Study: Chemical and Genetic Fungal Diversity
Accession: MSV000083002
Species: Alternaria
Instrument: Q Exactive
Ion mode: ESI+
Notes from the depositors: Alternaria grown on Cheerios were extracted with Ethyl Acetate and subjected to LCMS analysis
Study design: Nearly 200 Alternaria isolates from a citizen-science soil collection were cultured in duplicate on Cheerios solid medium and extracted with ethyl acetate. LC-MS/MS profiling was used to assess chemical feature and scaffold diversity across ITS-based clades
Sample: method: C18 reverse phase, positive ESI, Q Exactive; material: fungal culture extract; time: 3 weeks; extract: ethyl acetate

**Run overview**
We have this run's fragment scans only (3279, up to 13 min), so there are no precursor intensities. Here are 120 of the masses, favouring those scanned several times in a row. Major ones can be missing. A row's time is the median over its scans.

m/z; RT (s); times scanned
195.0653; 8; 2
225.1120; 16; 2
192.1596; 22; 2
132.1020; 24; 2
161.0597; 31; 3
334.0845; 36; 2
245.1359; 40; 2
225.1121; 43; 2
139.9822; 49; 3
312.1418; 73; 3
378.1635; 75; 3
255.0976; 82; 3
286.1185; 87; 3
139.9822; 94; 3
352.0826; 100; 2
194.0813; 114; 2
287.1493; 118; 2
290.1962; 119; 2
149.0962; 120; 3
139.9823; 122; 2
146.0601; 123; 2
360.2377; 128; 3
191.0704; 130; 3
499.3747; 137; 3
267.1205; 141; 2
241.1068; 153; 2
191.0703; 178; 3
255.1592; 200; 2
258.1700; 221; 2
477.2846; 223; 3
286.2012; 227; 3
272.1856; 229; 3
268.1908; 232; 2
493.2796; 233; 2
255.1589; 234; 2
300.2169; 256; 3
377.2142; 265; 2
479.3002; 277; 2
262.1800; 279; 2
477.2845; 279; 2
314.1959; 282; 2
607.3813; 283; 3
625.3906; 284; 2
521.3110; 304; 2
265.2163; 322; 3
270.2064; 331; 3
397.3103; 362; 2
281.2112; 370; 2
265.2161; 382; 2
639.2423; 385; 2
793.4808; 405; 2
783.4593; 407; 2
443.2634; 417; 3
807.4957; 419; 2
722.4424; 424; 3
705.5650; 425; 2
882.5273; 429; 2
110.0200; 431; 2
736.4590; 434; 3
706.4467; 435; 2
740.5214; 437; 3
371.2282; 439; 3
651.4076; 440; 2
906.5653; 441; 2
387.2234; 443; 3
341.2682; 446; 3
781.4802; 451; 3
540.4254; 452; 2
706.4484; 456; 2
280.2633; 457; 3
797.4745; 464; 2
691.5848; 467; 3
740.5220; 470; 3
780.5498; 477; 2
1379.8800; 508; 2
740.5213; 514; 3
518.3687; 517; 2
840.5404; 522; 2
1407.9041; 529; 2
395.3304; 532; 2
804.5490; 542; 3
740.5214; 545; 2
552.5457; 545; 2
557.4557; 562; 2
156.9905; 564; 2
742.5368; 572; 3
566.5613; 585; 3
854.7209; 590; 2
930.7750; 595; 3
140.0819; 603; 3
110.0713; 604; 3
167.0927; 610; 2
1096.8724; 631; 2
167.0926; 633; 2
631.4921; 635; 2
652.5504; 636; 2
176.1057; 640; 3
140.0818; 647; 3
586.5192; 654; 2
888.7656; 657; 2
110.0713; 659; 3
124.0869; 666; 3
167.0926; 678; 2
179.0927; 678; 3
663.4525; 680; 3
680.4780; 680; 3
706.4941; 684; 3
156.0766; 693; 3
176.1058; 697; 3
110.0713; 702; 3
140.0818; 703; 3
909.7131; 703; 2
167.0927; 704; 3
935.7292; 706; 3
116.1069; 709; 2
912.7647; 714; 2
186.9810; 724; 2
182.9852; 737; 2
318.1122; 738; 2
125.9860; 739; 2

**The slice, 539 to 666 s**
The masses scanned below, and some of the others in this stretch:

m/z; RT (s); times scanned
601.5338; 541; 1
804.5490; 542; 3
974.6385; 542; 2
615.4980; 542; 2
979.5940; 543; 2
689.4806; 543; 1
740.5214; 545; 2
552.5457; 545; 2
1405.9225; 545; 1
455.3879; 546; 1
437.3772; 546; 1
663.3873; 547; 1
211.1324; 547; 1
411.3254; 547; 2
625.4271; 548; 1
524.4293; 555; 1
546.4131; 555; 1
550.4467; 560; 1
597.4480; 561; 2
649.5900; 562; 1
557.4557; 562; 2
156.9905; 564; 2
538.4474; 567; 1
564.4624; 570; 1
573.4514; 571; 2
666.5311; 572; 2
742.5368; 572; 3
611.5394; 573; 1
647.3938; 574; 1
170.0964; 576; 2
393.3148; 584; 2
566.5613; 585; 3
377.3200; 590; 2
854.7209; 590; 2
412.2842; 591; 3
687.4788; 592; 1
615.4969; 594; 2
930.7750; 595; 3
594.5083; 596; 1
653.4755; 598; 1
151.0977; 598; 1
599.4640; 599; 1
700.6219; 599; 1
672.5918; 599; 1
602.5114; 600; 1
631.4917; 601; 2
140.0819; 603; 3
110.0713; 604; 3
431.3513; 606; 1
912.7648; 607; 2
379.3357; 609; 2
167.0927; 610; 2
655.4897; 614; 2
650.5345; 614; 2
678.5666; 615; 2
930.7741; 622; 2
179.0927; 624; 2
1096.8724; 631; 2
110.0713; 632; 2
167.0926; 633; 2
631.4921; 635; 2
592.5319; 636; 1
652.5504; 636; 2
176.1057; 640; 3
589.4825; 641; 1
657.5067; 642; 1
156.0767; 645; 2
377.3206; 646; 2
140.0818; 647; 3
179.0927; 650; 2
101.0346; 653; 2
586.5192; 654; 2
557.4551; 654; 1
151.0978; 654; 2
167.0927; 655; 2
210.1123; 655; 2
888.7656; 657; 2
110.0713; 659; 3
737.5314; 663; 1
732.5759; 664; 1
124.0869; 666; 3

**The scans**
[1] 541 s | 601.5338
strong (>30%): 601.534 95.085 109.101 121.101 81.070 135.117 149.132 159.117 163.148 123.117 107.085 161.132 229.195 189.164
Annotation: Assigned product ions: 135.117 C10H15+, 109.101 C8H13+, 95.085 C7H11+, 81.070 C6H9+. Precursor ion composition C43H69O+; no structure assigned.

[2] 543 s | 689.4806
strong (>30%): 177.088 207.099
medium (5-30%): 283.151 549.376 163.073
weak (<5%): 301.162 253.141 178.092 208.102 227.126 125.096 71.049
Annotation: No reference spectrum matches. No formula scored well.

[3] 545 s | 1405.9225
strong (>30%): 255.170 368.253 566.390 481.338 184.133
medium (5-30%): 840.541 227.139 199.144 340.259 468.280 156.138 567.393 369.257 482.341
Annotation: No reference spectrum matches. No formula scored well. Small ions: 156.138 C9H18NO+.

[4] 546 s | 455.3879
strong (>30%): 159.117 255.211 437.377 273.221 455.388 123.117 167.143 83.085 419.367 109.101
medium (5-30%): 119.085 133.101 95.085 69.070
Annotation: Fragments: 255.211 C19H27+, 159.117 C12H15+. Composition C31H51O2+; not identified further. Estimated probability 1.00.

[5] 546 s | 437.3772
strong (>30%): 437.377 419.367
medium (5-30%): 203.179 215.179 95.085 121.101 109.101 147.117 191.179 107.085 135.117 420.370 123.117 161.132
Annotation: Assigned product ions: 419.367 C31H47+, 203.179 C15H23+. Composition C31H49O+; not identified further. Estimated probability 0.98.

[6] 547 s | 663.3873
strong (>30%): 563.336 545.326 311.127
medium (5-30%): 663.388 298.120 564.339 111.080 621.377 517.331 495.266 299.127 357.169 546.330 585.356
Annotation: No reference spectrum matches. No formula scored well. Losses from the precursor: C2H2O to 621.377, C6H10O4 to 517.331. Small ions: 111.080 C7H11O+.

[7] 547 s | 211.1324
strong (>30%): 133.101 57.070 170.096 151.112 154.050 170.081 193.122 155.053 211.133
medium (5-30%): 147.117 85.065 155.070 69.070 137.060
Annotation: Assigned ions: 193.122 C12H17O2+, 151.112 C10H15O+, 133.101 C10H13+, 57.070 C4H9+. Ion C12H19O3+, likely [M+H]+ of C12H18O3; structure open. Estimated probability 0.72.
Possible structures for C12H18O3 [M+H]+ (probability):
- Jasmonic acid, CCC=CCC1C(=O)CCC1CC(=O)O: 19%
- not listed: 81%

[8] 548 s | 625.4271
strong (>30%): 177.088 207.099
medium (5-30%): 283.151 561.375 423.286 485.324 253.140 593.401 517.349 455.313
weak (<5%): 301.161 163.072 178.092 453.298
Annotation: Tentative composition C31H57N6O7+. Another ion of the same compound would help confirm this. Estimated probability 0.82.

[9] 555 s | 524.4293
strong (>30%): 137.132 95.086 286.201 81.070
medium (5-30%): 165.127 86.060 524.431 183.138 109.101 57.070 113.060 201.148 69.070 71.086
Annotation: Assigned ions: 137.132 C10H17+, 95.086 C7H11+. Ion C31H58NO5+, likely [M+H]+ of C31H57NO5; structure open. Estimated probability 0.82.

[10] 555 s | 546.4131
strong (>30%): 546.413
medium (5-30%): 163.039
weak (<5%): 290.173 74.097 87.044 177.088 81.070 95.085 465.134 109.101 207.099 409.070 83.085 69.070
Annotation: Appears at about the same time as scan 9, and the two masses fit one molecule, C31H57NO5, as [M+H]+ there and [M+Na]+ here. The ion is then C31H57NNaO5+.

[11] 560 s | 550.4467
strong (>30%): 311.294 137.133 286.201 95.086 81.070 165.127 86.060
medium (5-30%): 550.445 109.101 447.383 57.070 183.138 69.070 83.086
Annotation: Assigned product ions: 311.294 C20H39O2+, 286.201 C15H28NO4+, 165.127 C11H17O+, 137.133 C10H17+, 95.086 C7H11+, 81.070 C6H9+. Composition C33H60NO5+; not identified further. Estimated probability 0.95.

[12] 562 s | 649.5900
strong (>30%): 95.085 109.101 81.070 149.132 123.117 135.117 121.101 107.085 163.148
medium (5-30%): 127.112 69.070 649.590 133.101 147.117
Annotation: Peaks explained: 149.132 C11H17+, 109.101 C8H13+, 95.085 C7H11+, 81.070 C6H9+. Tentative composition C45H77O2+. Estimated probability 0.89.

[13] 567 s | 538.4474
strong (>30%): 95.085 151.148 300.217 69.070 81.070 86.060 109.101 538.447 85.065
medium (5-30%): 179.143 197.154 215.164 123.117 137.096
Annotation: Tentative composition C32H60NO5+. This scan alone may not settle the call. Estimated probability 0.82.

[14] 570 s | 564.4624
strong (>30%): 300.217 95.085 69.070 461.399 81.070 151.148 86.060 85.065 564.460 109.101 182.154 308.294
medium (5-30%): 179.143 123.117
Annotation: Composition C34H62NO5+; not identified further. Estimated probability 0.99.

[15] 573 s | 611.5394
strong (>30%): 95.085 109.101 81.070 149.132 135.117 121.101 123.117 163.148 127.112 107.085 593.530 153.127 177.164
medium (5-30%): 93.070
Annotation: Fragments: 149.132 C11H17+, 109.101 C8H13+, 95.085 C7H11+, 81.070 C6H9+. Level 4: C41H70O3 | [M+H]+.

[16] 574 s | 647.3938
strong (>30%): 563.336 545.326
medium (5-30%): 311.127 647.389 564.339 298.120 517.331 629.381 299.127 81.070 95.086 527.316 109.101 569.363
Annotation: Peaks explained: 629.381 C40H53O6+, 563.336 C35H47O6+, 545.326 C35H45O5+, 517.331 C34H45O4+, 311.127 C19H19O4+, 299.127 C18H19O4+. Formula C40H54O7 ([M+H]+), rings plus double bonds: 14. No structure assigned.

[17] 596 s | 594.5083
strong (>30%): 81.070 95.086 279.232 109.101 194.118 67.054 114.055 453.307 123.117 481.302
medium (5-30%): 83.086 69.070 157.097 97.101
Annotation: Fragments: 279.232 C18H31O2+, 95.086 C7H11+, 81.070 C6H9+. Tentative composition C36H68NO5+. Estimated probability 0.88.

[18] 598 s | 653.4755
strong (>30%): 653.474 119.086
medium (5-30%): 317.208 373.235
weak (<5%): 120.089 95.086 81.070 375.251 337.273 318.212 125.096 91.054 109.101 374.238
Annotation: Ion C39H66NaO6+, likely [M+Na]+ of C39H66O6; structure open. Estimated probability 0.88.

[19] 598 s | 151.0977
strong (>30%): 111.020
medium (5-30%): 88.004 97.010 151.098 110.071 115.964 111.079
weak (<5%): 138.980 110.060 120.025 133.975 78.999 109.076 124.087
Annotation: Tentative composition C7H11N4+. Some main peaks are unassigned, so the spectrum may be mixed.

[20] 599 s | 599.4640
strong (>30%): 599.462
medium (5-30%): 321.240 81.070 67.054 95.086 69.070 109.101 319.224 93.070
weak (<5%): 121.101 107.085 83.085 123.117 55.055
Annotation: Tentative composition C36H64NaO5+.

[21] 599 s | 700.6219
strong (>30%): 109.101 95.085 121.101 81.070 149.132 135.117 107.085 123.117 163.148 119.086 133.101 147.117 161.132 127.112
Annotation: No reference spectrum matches. Formula candidates: C45H82NO4+, score 0.64. If C45H82NO4+: peaks explained: 149.132 C11H17+, 135.117 C10H15+, 109.101 C8H13+, 107.085 C8H11+, 95.085 C7H11+, 81.070 C6H9+.

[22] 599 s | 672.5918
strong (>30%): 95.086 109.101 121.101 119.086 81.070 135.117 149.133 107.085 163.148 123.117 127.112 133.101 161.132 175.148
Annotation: Fragment formulas: 119.086 C9H11+, 109.101 C8H13+, 95.086 C7H11+, 81.070 C6H9+. Tentative composition C43H78NO4+. Estimated probability 0.63.

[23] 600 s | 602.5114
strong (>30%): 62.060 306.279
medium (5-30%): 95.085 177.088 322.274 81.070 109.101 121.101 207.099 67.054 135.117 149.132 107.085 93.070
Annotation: Likely the lipid Cer 36:2;O3 (C36H69NO4, [M+Na]+). Another ion of the same compound would help confirm this. Estimated probability 0.73.

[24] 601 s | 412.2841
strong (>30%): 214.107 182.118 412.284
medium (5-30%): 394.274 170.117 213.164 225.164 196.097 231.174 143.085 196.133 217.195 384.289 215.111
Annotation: Assigned ions: 394.274 C26H36NO2+, 213.164 C16H21+, 182.118 C10H16NO2+, 170.117 C9H16NO2+. Composition C26H38NO3+; not identified further. Estimated probability 0.99. Likely class: Prenol lipids.

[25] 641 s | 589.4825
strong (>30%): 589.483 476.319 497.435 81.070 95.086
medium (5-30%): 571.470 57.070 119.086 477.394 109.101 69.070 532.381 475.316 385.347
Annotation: Tentative composition C37H65O5+. Estimated probability 0.61.

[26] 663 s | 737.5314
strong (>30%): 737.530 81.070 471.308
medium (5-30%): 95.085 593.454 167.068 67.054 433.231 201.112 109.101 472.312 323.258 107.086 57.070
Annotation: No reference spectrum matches. Formula candidates: C41H73N2O9+, score 0.33. Small ions: 109.101 C8H13+, 107.086 C8H11+, 95.085 C7H11+, 81.070 C6H9+, 67.054 C5H7+.

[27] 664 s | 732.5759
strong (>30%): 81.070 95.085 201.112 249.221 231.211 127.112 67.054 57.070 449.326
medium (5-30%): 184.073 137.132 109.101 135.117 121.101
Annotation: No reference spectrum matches. Formula candidates: C44H78NO7+, score 0.76. The first would be C44H77NO7 as [M+H]+. If C44H78NO7+: fragment formulas: 201.112 C10H17O4+, 95.085 C7H11+, 81.070 C6H9+.

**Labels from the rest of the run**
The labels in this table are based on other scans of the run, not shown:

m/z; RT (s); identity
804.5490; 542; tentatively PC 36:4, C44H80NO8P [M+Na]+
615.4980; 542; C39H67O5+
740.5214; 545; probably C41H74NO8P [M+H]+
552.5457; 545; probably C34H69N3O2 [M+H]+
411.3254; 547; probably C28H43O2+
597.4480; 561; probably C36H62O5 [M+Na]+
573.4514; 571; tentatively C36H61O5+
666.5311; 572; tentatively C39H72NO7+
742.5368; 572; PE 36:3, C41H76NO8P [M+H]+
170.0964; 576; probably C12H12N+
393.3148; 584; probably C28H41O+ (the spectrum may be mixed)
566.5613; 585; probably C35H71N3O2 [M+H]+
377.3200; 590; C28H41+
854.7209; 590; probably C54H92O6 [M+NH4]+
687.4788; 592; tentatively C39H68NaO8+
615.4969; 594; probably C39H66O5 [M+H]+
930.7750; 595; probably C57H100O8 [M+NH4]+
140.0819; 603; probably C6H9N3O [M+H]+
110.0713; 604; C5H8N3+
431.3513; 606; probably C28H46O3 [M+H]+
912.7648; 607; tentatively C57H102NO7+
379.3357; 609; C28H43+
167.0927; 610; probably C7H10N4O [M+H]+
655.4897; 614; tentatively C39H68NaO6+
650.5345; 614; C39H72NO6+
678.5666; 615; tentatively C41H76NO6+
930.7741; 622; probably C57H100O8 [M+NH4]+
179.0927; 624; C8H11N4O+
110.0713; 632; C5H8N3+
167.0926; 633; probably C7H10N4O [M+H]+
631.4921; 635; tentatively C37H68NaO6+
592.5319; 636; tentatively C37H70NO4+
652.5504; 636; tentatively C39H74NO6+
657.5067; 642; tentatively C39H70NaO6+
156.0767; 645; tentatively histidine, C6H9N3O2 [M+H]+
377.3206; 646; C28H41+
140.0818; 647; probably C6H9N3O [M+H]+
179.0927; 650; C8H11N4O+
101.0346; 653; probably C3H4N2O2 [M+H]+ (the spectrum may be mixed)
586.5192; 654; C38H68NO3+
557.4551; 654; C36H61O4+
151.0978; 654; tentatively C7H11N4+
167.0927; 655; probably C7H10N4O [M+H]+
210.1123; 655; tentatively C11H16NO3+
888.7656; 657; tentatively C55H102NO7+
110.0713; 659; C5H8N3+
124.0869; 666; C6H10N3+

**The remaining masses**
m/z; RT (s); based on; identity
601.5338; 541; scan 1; C43H69O+
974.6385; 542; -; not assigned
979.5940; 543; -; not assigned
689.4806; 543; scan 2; not assigned
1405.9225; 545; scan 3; not assigned
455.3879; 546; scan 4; C31H51O2+
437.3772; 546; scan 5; C31H49O+
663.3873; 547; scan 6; not assigned
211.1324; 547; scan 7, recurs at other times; probably C12H18O3 [M+H]+ (perhaps background, or a peak's tail)
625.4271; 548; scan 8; tentatively C31H57N6O7+
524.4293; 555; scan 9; probably C31H57NO5 [M+H]+
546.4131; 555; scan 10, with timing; probably [M+Na]+ of the molecule that gives 524.4293 (C31H57NO5)
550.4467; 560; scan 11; C33H60NO5+
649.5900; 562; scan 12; tentatively C45H77O2+
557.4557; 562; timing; probably [M+H-H2O]+ of the molecule that gives 597.4480 (C36H62O5)
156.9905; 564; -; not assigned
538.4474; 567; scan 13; tentatively C32H60NO5+
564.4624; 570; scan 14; C34H62NO5+
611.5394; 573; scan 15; probably C41H70O3 [M+H]+
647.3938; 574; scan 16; probably C40H54O7 [M+H]+
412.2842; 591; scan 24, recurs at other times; C26H38NO3+ (perhaps background, or a peak's tail)
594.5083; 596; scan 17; tentatively C36H68NO5+
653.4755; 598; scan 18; probably C39H66O6 [M+Na]+
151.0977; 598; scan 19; tentatively C7H11N4+ (the spectrum may be mixed)
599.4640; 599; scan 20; tentatively C36H64NaO5+
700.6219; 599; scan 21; not assigned
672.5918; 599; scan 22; tentatively C43H78NO4+
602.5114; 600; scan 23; likely Cer 36:2;O3, C36H69NO4 [M+Na]+
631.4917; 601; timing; probably [M+H]+ of the molecule that gives 653.4755 (C39H66O6)
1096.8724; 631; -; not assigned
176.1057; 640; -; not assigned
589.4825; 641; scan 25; tentatively C37H65O5+
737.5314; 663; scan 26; not assigned
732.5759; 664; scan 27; not assigned

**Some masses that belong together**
- At 555 s, 2 masses probably come from one molecule, C31H57NO5: 524.4293 [M+H]+ and 546.4131 [M+Na]+.
- At 561 s, 2 masses probably come from one molecule, C36H62O5: 597.4480 [M+Na]+ and 557.4557 [M+H-H2O]+.
- At 598 s, 2 masses probably come from one molecule, C39H66O6: 653.4755 [M+Na]+ and 631.4917 [M+H]+.